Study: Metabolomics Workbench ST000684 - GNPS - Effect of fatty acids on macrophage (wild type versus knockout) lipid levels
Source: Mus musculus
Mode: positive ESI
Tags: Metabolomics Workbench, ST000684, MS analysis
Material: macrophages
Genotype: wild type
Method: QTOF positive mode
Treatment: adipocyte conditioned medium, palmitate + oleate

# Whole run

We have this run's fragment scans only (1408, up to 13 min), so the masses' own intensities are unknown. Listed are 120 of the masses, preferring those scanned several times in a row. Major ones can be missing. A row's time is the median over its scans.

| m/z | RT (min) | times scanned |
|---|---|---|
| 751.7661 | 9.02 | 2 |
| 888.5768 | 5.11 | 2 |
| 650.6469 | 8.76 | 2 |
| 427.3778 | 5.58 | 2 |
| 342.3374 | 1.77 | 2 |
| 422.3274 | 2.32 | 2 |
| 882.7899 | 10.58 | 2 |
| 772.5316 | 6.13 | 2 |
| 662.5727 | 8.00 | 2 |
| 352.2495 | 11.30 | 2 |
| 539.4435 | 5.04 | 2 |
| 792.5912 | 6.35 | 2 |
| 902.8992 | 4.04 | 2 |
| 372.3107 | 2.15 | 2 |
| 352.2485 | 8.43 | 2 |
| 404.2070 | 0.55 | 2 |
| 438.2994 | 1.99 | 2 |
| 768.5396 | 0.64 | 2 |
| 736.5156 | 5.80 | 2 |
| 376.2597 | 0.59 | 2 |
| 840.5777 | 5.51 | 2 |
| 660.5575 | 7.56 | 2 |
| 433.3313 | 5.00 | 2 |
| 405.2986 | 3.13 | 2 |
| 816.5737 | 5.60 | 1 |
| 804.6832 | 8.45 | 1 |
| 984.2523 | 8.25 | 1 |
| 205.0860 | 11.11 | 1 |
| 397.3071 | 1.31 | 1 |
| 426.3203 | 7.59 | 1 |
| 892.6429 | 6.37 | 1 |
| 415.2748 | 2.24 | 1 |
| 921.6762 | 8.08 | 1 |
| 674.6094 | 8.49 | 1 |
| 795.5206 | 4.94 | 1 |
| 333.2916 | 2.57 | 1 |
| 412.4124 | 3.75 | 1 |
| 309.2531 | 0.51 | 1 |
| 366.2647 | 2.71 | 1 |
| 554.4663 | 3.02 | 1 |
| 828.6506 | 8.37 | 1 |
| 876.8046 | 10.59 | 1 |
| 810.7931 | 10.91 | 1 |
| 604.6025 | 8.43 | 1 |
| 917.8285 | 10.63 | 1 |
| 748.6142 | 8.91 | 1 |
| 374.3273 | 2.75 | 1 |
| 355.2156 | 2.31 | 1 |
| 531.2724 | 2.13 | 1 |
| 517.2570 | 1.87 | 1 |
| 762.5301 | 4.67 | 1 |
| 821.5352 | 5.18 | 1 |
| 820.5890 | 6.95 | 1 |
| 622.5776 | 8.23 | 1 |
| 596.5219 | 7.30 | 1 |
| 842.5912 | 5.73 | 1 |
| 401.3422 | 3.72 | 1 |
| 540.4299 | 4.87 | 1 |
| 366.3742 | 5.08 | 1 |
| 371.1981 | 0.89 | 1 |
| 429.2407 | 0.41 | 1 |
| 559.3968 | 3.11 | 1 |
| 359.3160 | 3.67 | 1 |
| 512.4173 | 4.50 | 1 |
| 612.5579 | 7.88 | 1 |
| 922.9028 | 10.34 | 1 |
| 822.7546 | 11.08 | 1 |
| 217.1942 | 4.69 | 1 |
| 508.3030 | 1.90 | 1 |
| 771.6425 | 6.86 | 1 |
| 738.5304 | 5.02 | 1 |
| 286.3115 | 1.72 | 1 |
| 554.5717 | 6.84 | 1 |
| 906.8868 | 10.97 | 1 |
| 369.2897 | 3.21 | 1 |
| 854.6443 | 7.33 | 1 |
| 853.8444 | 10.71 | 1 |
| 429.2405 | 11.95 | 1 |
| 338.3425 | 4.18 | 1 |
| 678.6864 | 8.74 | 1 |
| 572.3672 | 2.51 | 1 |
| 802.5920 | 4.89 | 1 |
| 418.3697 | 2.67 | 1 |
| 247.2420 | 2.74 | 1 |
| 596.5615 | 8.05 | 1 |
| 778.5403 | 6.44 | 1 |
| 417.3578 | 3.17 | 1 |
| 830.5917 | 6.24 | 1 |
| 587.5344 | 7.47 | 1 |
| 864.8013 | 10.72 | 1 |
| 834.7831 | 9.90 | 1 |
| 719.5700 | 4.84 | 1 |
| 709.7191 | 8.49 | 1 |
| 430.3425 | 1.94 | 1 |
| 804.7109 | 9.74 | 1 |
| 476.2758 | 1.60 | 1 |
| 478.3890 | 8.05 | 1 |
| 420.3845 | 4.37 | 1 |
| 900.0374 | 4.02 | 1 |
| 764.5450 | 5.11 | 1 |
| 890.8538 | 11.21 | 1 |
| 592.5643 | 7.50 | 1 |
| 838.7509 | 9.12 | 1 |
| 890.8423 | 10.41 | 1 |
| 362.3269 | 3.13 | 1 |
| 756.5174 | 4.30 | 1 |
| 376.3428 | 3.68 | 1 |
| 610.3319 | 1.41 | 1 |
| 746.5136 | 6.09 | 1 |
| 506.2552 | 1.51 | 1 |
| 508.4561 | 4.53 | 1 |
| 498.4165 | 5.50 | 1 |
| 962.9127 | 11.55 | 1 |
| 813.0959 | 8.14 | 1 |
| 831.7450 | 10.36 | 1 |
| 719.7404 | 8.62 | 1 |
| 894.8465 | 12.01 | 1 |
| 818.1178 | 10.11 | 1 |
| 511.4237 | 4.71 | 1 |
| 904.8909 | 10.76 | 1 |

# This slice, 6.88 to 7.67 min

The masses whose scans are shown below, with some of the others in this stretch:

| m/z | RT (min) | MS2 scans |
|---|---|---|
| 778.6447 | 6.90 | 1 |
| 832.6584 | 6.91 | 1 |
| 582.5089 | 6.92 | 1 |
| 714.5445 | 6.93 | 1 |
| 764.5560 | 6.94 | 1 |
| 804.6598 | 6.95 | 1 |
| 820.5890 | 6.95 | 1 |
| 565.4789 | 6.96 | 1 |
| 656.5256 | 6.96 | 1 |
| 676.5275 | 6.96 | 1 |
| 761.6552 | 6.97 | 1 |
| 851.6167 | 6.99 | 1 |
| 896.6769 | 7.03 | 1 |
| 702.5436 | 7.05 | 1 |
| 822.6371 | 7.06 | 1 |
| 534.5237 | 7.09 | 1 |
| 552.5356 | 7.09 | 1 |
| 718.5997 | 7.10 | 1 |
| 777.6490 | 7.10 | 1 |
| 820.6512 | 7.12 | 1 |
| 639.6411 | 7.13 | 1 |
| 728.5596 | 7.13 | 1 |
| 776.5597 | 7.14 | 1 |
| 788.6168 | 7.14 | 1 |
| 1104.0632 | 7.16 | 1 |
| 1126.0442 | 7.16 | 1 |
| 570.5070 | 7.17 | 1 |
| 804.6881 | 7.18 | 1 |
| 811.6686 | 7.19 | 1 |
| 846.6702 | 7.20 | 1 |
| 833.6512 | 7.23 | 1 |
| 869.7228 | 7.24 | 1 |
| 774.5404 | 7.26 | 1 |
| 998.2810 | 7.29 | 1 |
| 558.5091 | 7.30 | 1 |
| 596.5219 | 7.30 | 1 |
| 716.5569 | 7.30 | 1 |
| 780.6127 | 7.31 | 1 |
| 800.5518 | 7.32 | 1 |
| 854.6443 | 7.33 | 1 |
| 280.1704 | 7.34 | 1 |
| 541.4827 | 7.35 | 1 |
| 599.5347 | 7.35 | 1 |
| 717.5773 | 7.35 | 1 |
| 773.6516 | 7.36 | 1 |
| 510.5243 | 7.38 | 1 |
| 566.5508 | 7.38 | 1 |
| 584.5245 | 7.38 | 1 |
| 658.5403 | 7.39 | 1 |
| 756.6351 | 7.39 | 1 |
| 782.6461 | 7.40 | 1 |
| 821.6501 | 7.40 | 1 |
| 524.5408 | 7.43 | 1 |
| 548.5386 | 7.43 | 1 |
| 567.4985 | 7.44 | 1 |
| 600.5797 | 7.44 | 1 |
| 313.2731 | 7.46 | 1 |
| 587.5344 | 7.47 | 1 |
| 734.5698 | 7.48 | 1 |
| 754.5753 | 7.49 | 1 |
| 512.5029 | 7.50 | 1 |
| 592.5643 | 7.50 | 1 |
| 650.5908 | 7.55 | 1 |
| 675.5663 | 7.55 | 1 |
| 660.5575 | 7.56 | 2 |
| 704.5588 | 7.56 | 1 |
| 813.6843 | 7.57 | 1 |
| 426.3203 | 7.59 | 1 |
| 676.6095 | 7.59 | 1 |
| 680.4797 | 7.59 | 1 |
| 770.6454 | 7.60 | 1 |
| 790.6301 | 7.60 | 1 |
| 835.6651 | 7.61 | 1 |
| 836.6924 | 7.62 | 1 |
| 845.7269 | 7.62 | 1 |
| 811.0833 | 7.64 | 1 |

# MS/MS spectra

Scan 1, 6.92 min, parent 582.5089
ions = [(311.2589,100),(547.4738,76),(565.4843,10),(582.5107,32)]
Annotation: Fragments are those of a diacylglycerol. Mass fits DG 16:1_16:1, C35H64O5, as [M+NH4]+.
Annotated peaks:
  311.2589 = C19H35O3+
  547.4738 = C35H63O4+ (loss of H2O + NH3)
  565.4843 = C35H65O5+ (loss of NH3)
  582.5107 = C35H68NO5+ (precursor)

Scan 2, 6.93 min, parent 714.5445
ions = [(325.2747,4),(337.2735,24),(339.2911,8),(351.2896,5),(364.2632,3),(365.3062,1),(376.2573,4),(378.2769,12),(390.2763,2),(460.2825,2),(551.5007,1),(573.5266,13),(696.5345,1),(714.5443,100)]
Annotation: C40H77NO7P+; most likely C40H76NO7P as [M+H]+. No structure assigned. Class: Glycerophospholipids.
Annotated peaks:
  325.2747 = C20H37O3+
  337.2735 = C21H37O3+
  339.2911 = C21H39O3+
  351.2896 = C22H39O3+
  365.3062 = C23H41O3+
  378.2769 = C19H41NO4P+
  390.2763 = C20H41NO4P+
  460.2825 = C23H43NO6P+
  551.5007 = C35H67O4+ (loss of C5H10NO3P)
  573.5266 = C38H69O3+ (loss of C2H8NO4P)
  696.5345 = C40H75NO6P+ (loss of H2O)
  714.5443 = C40H77NO7P+ (precursor)

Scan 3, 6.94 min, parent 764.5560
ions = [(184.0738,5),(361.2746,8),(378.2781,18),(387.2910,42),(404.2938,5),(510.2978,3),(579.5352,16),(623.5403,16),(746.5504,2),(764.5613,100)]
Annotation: Composition C44H79NO7P+; not identified further.
Annotated peaks:
  184.0738 = C5H15NO4P+
  361.2746 = C23H37O3+
  387.2910 = C25H39O3+
  510.2978 = C27H45NO6P+
  579.5352 = C37H71O4+ (loss of C7H8NO3P)
  623.5403 = C42H71O3+ (loss of C2H8NO4P)
  746.5504 = C44H77NO6P+ (loss of H2O)
  764.5613 = C44H79NO7P+ (precursor)

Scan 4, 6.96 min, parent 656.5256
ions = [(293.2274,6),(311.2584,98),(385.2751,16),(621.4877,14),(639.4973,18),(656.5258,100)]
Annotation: DG 16:1_22:6, C41H66O5, [M+NH4]+; diacylglycerol by its class-specific fragments.
Annotated peaks:
  293.2274 = C22H29+
  311.2584 = C19H35O3+
  385.2751 = C25H37O3+
  621.4877 = C41H65O4+ (loss of H2O + NH3)
  639.4973 = C41H67O5+ (loss of NH3)
  656.5258 = C41H70NO5+ (precursor)

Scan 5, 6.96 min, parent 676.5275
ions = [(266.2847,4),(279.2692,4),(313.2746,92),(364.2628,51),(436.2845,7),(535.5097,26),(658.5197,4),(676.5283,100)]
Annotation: C37H75NO7P+; most likely C37H74NO7P as [M+H]+. No structure assigned. Class: Glycerophospholipids.
Annotated peaks:
  266.2847 = C18H36N+
  279.2692 = C19H35O+
  313.2746 = C19H37O3+
  436.2845 = C21H43NO6P+
  535.5097 = C35H67O3+ (loss of C2H8NO4P)
  658.5197 = C37H73NO6P+ (loss of H2O)
  676.5283 = C37H75NO7P+ (precursor)

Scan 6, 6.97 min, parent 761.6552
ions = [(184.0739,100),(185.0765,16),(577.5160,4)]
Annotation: [M+H]+ of SM 38:0;O2, C43H89N2O6P (rule-based lipid annotation).
Annotated peaks:
  184.0739 = C5H15NO4P+

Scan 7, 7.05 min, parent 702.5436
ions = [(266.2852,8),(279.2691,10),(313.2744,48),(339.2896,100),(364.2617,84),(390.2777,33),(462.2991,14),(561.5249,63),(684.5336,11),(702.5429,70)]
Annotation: C39H77NO7P+; most likely C39H76NO7P as [M+H]+. No structure assigned. Class: Glycerophospholipids.
Annotated peaks:
  266.2852 = C18H36N+
  279.2691 = C19H35O+
  313.2744 = C19H37O3+
  339.2896 = C21H39O3+
  390.2777 = C20H41NO4P+
  462.2991 = C23H45NO6P+
  561.5249 = C37H69O3+ (loss of C2H8NO4P)
  684.5336 = C39H75NO6P+ (loss of H2O)
  702.5429 = C39H77NO7P+ (precursor)

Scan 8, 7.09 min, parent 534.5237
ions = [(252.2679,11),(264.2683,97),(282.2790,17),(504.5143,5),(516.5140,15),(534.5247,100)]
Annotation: Composition C35H68NO2+; not identified further.
Annotated peaks:
  252.2679 = C17H34N+
  264.2683 = C18H34N+
  282.2790 = C18H36NO+
  504.5143 = C34H66NO+ (loss of CH2O)
  516.5140 = C35H66NO+ (loss of H2O)
  534.5247 = C35H68NO2+ (precursor)

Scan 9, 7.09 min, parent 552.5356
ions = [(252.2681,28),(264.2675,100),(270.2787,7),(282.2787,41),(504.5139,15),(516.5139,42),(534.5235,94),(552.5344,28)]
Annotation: Level 3: Cer 18:1;O2/17:0 | C35H69NO3 | [M+H]+.
Annotated peaks:
  252.2681 = C17H34N+
  264.2675 = C18H34N+
  270.2787 = C17H36NO+
  282.2787 = C18H36NO+
  504.5139 = C34H66NO+ (loss of CH4O2)
  516.5139 = C35H66NO+ (loss of 2 H2O)
  534.5235 = C35H68NO2+ (loss of H2O)
  552.5344 = C35H70NO3+ (precursor)

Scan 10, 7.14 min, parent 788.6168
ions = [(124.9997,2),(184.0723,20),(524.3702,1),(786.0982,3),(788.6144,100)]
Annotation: Fragments are those of a phosphatidylcholine. Mass fits PC 36:1, C44H86NO8P, as [M+H]+. Sum composition; the individual chains are not resolved.
Annotated peaks:
  124.9997 = C2H6O4P+
  184.0723 = C5H15NO4P+
  524.3702 = C26H55NO7P+
  788.6144 = C44H87NO8P+ (precursor)

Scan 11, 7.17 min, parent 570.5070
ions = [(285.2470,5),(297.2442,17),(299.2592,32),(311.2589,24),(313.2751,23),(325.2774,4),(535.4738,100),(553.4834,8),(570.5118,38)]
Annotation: Lipid: DG 31:1 (C34H64O5, [M+NH4]+).
Annotated peaks:
  297.2442 = C18H33O3+
  299.2592 = C18H35O3+
  311.2589 = C19H35O3+
  313.2751 = C19H37O3+
  535.4738 = C34H63O4+ (loss of H2O + NH3)
  553.4834 = C34H65O5+ (loss of NH3)
  570.5118 = C34H68NO5+ (precursor)

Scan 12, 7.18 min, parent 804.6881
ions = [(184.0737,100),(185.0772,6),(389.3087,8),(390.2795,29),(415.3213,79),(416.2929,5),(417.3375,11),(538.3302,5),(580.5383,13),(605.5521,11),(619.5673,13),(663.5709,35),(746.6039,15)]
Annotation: Lipid: PC O-38:0 (C46H94NO7P, [M+H]+). Only the total of carbons and double bonds is known.
Annotated peaks:
  184.0737 = C5H15NO4P+
  415.3213 = C27H43O3+
  417.3375 = C27H45O3+
  663.5709 = C38H80O6P+ (loss of C8H15NO)
  746.6039 = C42H85NO7P+ (loss of C4H10)

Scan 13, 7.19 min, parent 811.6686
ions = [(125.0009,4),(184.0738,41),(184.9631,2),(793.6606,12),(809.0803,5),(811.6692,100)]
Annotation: Lipid: SM 42:3;O2 (C47H91N2O6P, [M+H]+).
Annotated peaks:
  184.0738 = C5H15NO4P+
  793.6606 = C47H90N2O5P+ (loss of H2O)
  811.6692 = C47H92N2O6P+ (precursor)

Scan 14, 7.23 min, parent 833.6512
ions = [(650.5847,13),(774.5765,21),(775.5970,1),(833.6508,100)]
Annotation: Comes out with scan 13, and the two masses fit one molecule, C47H91N2O6P, as [M+H]+ there and [M+Na]+ here. Lipid SM 42:3;O2 (C47H91N2O6P, [M+Na]+); chains and positions are not fixed.
Annotated peaks:
  774.5765 = C44H82NNaO6P+ (loss of C3H9N)
  775.5970 = C45H85NaO6P+ (loss of C2H6N2)
  833.6508 = C47H91N2NaO6P+ (precursor)

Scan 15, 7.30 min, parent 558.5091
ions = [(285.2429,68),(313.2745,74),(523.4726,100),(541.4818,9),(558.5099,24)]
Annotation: Lipid: DG 14:0_16:0 (C33H64O5, [M+NH4]+).
Annotated peaks:
  285.2429 = C17H33O3+
  313.2745 = C19H37O3+
  523.4726 = C33H63O4+ (loss of H2O + NH3)
  541.4818 = C33H65O5+ (loss of NH3)
  558.5099 = C33H68NO5+ (precursor)

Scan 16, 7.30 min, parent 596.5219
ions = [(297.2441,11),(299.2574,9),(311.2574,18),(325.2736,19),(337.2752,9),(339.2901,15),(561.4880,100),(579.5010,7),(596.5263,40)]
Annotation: C36H70NO5+; most likely C36H66O5 as [M+NH4]+. No structure assigned. Class: Glycerolipids.
Annotated peaks:
  297.2441 = C18H33O3+
  299.2574 = C18H35O3+
  311.2574 = C19H35O3+
  325.2736 = C20H37O3+
  337.2752 = C21H37O3+
  339.2901 = C21H39O3+
  561.4880 = C36H65O4+ (loss of H2O + NH3)
  579.5010 = C36H67O5+ (loss of NH3)
  596.5263 = C36H70NO5+ (precursor)

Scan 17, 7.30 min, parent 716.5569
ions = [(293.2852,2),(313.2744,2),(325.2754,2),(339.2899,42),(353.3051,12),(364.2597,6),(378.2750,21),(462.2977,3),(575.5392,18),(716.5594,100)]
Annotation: C40H79NO7P+; most likely C40H78NO7P as [M+H]+. No structure assigned.
Annotated peaks:
  293.2852 = C20H37O+
  313.2744 = C19H37O3+
  325.2754 = C20H37O3+
  339.2899 = C21H39O3+
  353.3051 = C22H41O3+
  364.2597 = C18H39NO4P+
  378.2750 = C19H41NO4P+
  462.2977 = C23H45NO6P+
  575.5392 = C38H71O3+ (loss of C2H8NO4P)
  716.5594 = C40H79NO7P+ (precursor)

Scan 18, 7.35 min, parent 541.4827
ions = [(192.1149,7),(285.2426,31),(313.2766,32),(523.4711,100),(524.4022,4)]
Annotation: Comes out with scan 15, and the two masses fit one molecule, C33H64O5, as [M+NH4]+ there and [M+H]+ here. The ion is then C33H65O5+.
Annotated peaks:
  285.2426 = C17H33O3+
  523.4711 = C33H63O4+ (loss of H2O)

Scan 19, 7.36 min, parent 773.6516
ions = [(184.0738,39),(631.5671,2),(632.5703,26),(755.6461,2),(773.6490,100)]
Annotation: SM 39:1;O2, C44H89N2O6P, [M+H]+; sphingomyelin by its class-specific fragments. Only the total of carbons and double bonds is known.
Annotated peaks:
  184.0738 = C5H15NO4P+
  755.6461 = C44H88N2O5P+ (loss of H2O)
  773.6490 = C44H90N2O6P+ (precursor)

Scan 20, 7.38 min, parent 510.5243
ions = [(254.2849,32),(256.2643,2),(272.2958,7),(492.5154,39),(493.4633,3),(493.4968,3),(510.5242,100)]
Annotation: C33H68NO2+; most likely C33H67NO2 as [M+H]+. No structure assigned.
Chance of each structure for C33H67NO2 [M+H]+:
  0.18 N-[(2R)-2-hydroxyheptadecyl]hexadecanamide, CCCCCCCCCCCCCCCC(=O)NCC(O)CCCCCCCCCCCCCCC
  0.10 CCCCCCCCCCCCCCCC(=O)NC(C)C(O)CCCCCCCCCCCCCC (in silico)
  0.72 none of these
Annotated peaks:
  254.2849 = C17H36N+
  256.2643 = C16H34NO+
  272.2958 = C17H38NO+
  492.5154 = C33H66NO+ (loss of H2O)
  493.4968 = C33H65O2+ (loss of NH3)
  510.5242 = C33H68NO2+ (precursor)

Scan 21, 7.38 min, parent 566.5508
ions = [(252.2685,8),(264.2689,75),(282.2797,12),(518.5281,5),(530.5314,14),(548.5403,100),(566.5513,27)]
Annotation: ceramide; Cer 18:1;O2/18:0; C36H71NO3; [M+H]+. Double-bond positions are not determined.
Annotated peaks:
  252.2685 = C17H34N+
  264.2689 = C18H34N+
  282.2797 = C18H36NO+
  518.5281 = C35H68NO+ (loss of CH4O2)
  530.5314 = C36H68NO+ (loss of 2 H2O)
  548.5403 = C36H70NO2+ (loss of H2O)
  566.5513 = C36H72NO3+ (precursor)

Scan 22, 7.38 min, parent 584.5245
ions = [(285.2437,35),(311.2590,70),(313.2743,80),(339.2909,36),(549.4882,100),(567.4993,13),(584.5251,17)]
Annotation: diacylglycerol; DG 32:1; C35H66O5; [M+NH4]+.
Annotated peaks:
  285.2437 = C17H33O3+
  311.2590 = C19H35O3+
  313.2743 = C19H37O3+
  339.2909 = C21H39O3+
  549.4882 = C35H65O4+ (loss of H2O + NH3)
  567.4993 = C35H67O5+ (loss of NH3)
  584.5251 = C35H70NO5+ (precursor)

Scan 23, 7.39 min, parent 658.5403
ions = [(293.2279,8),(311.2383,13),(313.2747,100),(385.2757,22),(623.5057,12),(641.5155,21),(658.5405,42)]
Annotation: Level 3: DG 16:0_22:6 | C41H68O5 | [M+NH4]+. Chain lengths come from the fragments; sn-positions and double-bond positions are open.
Annotated peaks:
  293.2279 = C22H29+
  311.2383 = C22H31O+
  313.2747 = C19H37O3+
  385.2757 = C25H37O3+
  623.5057 = C41H67O4+ (loss of H2O + NH3)
  641.5155 = C41H69O5+ (loss of NH3)
  658.5405 = C41H72NO5+ (precursor)

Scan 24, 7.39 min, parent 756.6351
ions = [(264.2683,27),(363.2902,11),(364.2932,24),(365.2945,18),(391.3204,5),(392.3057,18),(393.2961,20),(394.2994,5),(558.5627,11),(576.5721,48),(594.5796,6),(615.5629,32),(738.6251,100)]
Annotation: C44H86NO8+; most likely C44H85NO8 as [M+H]+. No structure assigned.
Annotated peaks:
  264.2683 = C18H34N+
  363.2902 = C23H39O3+
  365.2945 = C22H39NO3+•
  391.3204 = C25H43O3+
  392.3057 = C28H40O+•
  558.5627 = C38H72NO+ (loss of C6H14O7)
  576.5721 = C38H74NO2+ (loss of C6H12O6)
  594.5796 = C38H76NO3+ (loss of C6H10O5)
  738.6251 = C44H84NO7+ (loss of H2O)

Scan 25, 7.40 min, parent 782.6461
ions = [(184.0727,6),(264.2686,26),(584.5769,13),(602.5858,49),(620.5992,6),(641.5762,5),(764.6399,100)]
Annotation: C46H88NO8+; most likely C46H87NO8 as [M+H]+. No structure assigned. Class: Sphingolipids.
Annotated peaks:
  264.2686 = C18H34N+
  584.5769 = C40H74NO+ (loss of C6H14O7)
  602.5858 = C40H76NO2+ (loss of C6H12O6)
  620.5992 = C40H78NO3+ (loss of C6H10O5)
  764.6399 = C46H86NO7+ (loss of H2O)

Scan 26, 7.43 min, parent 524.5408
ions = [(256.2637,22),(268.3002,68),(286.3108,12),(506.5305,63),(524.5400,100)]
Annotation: C34H70NO2+; most likely C34H69NO2 as [M+H]+. No structure assigned.
Annotated peaks:
  256.2637 = C16H34NO+
  268.3002 = C18H38N+
  286.3108 = C18H40NO+
  506.5305 = C34H68NO+ (loss of H2O)
  524.5400 = C34H70NO2+ (precursor)

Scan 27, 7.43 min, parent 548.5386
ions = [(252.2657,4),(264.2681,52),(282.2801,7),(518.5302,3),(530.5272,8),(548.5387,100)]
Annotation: Elutes with scan 21, and the two masses fit one molecule, C36H71NO3, as [M+H]+ there and [M+H-H2O]+ here. So this ion is probably C36H70NO2+.
Annotated peaks:
  264.2681 = C18H34N+
  282.2801 = C18H36NO+
  518.5302 = C35H68NO+ (loss of CH2O)
  530.5272 = C36H68NO+ (loss of H2O)
  548.5387 = C36H70NO2+ (precursor)

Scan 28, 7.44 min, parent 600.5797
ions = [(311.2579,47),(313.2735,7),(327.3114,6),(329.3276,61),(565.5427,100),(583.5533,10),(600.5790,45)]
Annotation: Precursor loses H2O + NH3 to 565.5427.

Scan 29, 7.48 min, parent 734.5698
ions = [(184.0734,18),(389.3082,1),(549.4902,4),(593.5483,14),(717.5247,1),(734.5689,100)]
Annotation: Composition C40H81NO8P+; not identified further. Class: Glycerophospholipids.
Annotated peaks:
  184.0734 = C5H15NO4P+
  593.5483 = C38H73O4+ (loss of C2H8NO4P)
  734.5689 = C40H81NO8P+ (precursor)

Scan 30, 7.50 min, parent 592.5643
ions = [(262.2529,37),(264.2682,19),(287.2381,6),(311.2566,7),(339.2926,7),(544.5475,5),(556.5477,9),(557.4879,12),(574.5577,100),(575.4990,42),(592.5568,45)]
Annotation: Tentatively the lipid Cer 38:2;O2 (C38H73NO3, [M+H]+).
Annotated peaks:
  262.2529 = C18H32N+
  264.2682 = C18H34N+
  287.2381 = C20H31O+
  311.2566 = C19H35O3+
  544.5475 = C37H70NO+ (loss of CH4O2)
  556.5477 = C38H70NO+ (loss of 2 H2O)
  574.5577 = C38H72NO2+ (loss of H2O)

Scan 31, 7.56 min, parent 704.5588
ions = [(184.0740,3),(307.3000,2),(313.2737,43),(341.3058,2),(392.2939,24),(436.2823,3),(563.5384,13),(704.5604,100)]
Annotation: Composition C39H79NO7P+; not identified further. Class: Glycerophospholipids.
Annotated peaks:
  184.0740 = C5H15NO4P+
  307.3000 = C21H39O+
  313.2737 = C19H37O3+
  341.3058 = C21H41O3+
  392.2939 = C20H43NO4P+
  436.2823 = C21H43NO6P+
  563.5384 = C37H71O3+ (loss of C2H8NO4P)
  704.5604 = C39H79NO7P+ (precursor)

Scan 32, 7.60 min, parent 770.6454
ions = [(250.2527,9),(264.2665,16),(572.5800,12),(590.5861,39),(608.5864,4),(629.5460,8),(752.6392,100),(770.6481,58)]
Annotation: Likely the lipid HexCer 39:1;O2 (C45H87NO8, [M+H]+).
Annotated peaks:
  250.2527 = C17H32N+
  590.5861 = C39H76NO2+ (loss of C6H12O6)
  752.6392 = C45H86NO7+ (loss of H2O)
  770.6481 = C45H88NO8+ (precursor)

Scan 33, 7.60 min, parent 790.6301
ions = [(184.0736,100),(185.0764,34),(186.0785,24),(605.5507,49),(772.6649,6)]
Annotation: PC 36:0, C44H88NO8P, [M+H]+; phosphatidylcholine by its class-specific fragments.
Annotated peaks:
  184.0736 = C5H15NO4P+
  605.5507 = C39H73O4+

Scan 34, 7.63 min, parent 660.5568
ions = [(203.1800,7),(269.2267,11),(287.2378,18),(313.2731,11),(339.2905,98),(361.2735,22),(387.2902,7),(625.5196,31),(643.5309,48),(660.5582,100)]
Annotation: Fragments are those of a diacylglycerol. Mass fits DG 18:1_20:4, C41H70O5, as [M+NH4]+. Chain lengths come from the fragments; sn-positions and double-bond positions are open.
Annotated peaks:
  203.1800 = C15H23+
  269.2267 = C20H29+
  287.2378 = C20H31O+
  313.2731 = C19H37O3+
  339.2905 = C21H39O3+
  361.2735 = C23H37O3+
  387.2902 = C25H39O3+
  625.5196 = C41H69O4+ (loss of H2O + NH3)
  643.5309 = C41H71O5+ (loss of NH3)
  660.5582 = C41H74NO5+ (precursor)

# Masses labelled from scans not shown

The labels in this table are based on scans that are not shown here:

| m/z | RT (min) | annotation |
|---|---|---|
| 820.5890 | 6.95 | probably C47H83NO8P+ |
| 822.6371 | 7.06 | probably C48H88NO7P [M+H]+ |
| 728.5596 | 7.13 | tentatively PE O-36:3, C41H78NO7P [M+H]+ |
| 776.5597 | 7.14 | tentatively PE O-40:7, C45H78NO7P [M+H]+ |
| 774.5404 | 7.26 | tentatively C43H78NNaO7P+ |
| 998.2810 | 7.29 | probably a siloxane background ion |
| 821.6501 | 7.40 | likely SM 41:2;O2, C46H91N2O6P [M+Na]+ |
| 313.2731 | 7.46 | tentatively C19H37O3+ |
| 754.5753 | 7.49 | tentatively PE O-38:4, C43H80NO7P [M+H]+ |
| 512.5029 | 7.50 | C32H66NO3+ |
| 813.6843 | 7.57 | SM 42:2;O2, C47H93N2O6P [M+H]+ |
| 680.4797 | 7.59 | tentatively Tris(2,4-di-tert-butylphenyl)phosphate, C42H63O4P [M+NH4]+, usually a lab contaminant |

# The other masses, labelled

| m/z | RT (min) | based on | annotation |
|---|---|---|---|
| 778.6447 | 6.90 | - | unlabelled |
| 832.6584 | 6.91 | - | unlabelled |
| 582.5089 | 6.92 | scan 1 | DG 16:1_16:1, C35H64O5 [M+NH4]+ |
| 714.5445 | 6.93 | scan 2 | probably C40H76NO7P [M+H]+ |
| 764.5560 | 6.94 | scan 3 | C44H79NO7P+ |
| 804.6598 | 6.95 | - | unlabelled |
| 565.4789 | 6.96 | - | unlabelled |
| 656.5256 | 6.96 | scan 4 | DG 16:1_22:6, C41H66O5 [M+NH4]+ |
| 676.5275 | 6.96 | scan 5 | probably C37H74NO7P [M+H]+ |
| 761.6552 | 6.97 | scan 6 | SM 38:0;O2, C43H89N2O6P [M+H]+ |
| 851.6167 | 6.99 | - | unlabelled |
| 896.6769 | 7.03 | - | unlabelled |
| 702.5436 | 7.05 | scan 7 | probably C39H76NO7P [M+H]+ |
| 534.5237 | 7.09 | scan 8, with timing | probably [M+H-H2O]+ of the molecule that gives 552.5356 (Cer 18:1;O2/17:0) |
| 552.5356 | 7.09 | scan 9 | Cer 18:1;O2/17:0, C35H69NO3 [M+H]+ |
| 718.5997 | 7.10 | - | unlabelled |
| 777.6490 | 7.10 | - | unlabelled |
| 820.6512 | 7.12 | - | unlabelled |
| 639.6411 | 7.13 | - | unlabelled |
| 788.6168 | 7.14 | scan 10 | PC 36:1, C44H86NO8P [M+H]+ |
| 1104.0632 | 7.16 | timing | probably [2M+H]+ of the molecule that gives 552.5356 (Cer 18:1;O2/17:0) |
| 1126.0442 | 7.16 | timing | probably [2M+Na]+ of the molecule that gives 552.5356 (Cer 18:1;O2/17:0) |
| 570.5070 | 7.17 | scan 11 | DG 31:1, C34H64O5 [M+NH4]+ |
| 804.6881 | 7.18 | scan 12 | PC O-38:0, C46H94NO7P [M+H]+ |
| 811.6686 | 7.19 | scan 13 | SM 42:3;O2, C47H91N2O6P [M+H]+ |
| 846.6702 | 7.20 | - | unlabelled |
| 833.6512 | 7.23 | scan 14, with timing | probably [M+Na]+ of the molecule that gives 811.6686 (SM 42:3;O2) |
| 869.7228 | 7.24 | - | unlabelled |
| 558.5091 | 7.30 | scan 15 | DG 14:0_16:0, C33H64O5 [M+NH4]+ |
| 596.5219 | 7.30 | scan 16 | probably C36H66O5 [M+NH4]+ |
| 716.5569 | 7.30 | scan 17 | probably C40H78NO7P [M+H]+ |
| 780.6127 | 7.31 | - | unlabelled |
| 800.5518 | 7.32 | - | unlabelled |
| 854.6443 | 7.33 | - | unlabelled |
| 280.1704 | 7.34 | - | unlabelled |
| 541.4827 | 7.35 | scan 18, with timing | probably [M+H]+ of the molecule that gives 558.5091 (DG 14:0_16:0) |
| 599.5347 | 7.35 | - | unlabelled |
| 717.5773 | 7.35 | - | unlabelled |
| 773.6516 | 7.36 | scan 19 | SM 39:1;O2, C44H89N2O6P [M+H]+ |
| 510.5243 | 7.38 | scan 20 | probably C33H67NO2 [M+H]+ |
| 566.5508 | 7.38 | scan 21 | Cer 18:1;O2/18:0, C36H71NO3 [M+H]+ |
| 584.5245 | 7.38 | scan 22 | DG 32:1, C35H66O5 [M+NH4]+ |
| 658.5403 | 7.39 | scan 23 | DG 16:0_22:6, C41H68O5 [M+NH4]+ |
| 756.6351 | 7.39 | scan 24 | probably C44H85NO8 [M+H]+ |
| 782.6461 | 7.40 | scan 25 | probably C46H87NO8 [M+H]+ |
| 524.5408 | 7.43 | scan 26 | probably C34H69NO2 [M+H]+ |
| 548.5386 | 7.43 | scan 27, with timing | probably [M+H-H2O]+ of the molecule that gives 566.5508 (Cer 18:1;O2/18:0) |
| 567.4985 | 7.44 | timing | probably [M+H]+ of the molecule that gives 584.5245 (DG 32:1) |
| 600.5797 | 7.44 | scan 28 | unlabelled |
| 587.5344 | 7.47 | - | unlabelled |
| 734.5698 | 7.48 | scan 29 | C40H81NO8P+ |
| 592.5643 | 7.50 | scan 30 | tentatively Cer 38:2;O2, C38H73NO3 [M+H]+ |
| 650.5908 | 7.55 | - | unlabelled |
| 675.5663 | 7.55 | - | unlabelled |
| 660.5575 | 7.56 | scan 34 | DG 18:1_20:4, C41H70O5 [M+NH4]+ |
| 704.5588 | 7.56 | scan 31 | C39H79NO7P+ |
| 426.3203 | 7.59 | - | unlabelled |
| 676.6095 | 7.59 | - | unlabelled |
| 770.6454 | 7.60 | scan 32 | likely HexCer 39:1;O2, C45H87NO8 [M+H]+ |
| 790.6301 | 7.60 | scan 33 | PC 36:0, C44H88NO8P [M+H]+ |
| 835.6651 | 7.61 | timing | probably [M+Na]+ of the molecule that gives 813.6843 (SM 42:2;O2) |
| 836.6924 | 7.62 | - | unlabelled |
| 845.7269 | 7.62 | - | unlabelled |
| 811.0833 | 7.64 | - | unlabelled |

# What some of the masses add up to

- At 7.09 min, 4 masses probably come from one molecule, Cer 18:1;O2/17:0 (C35H69NO3): 552.5356 [M+H]+, 534.5237 [M+H-H2O]+, 1104.0632 [2M+H]+ and 1126.0442 [2M+Na]+.
- At 7.19 min, 2 masses probably come from one molecule, SM 42:3;O2 (C47H91N2O6P): 811.6686 [M+H]+ and 833.6512 [M+Na]+.
- At 7.30 min, 2 masses probably come from one molecule, DG 14:0_16:0 (C33H64O5): 558.5091 [M+NH4]+ and 541.4827 [M+H]+.
- At 7.38 min, 2 masses probably come from one molecule, Cer 18:1;O2/18:0 (C36H71NO3): 566.5508 [M+H]+ and 548.5386 [M+H-H2O]+.
- At 7.38 min, 2 masses probably come from one molecule, DG 32:1 (C35H66O5): 584.5245 [M+NH4]+ and 567.4985 [M+H]+.
- At 7.57 min, 2 masses probably come from one molecule, SM 42:2;O2 (C47H93N2O6P): 813.6843 [M+H]+ and 835.6651 [M+Na]+.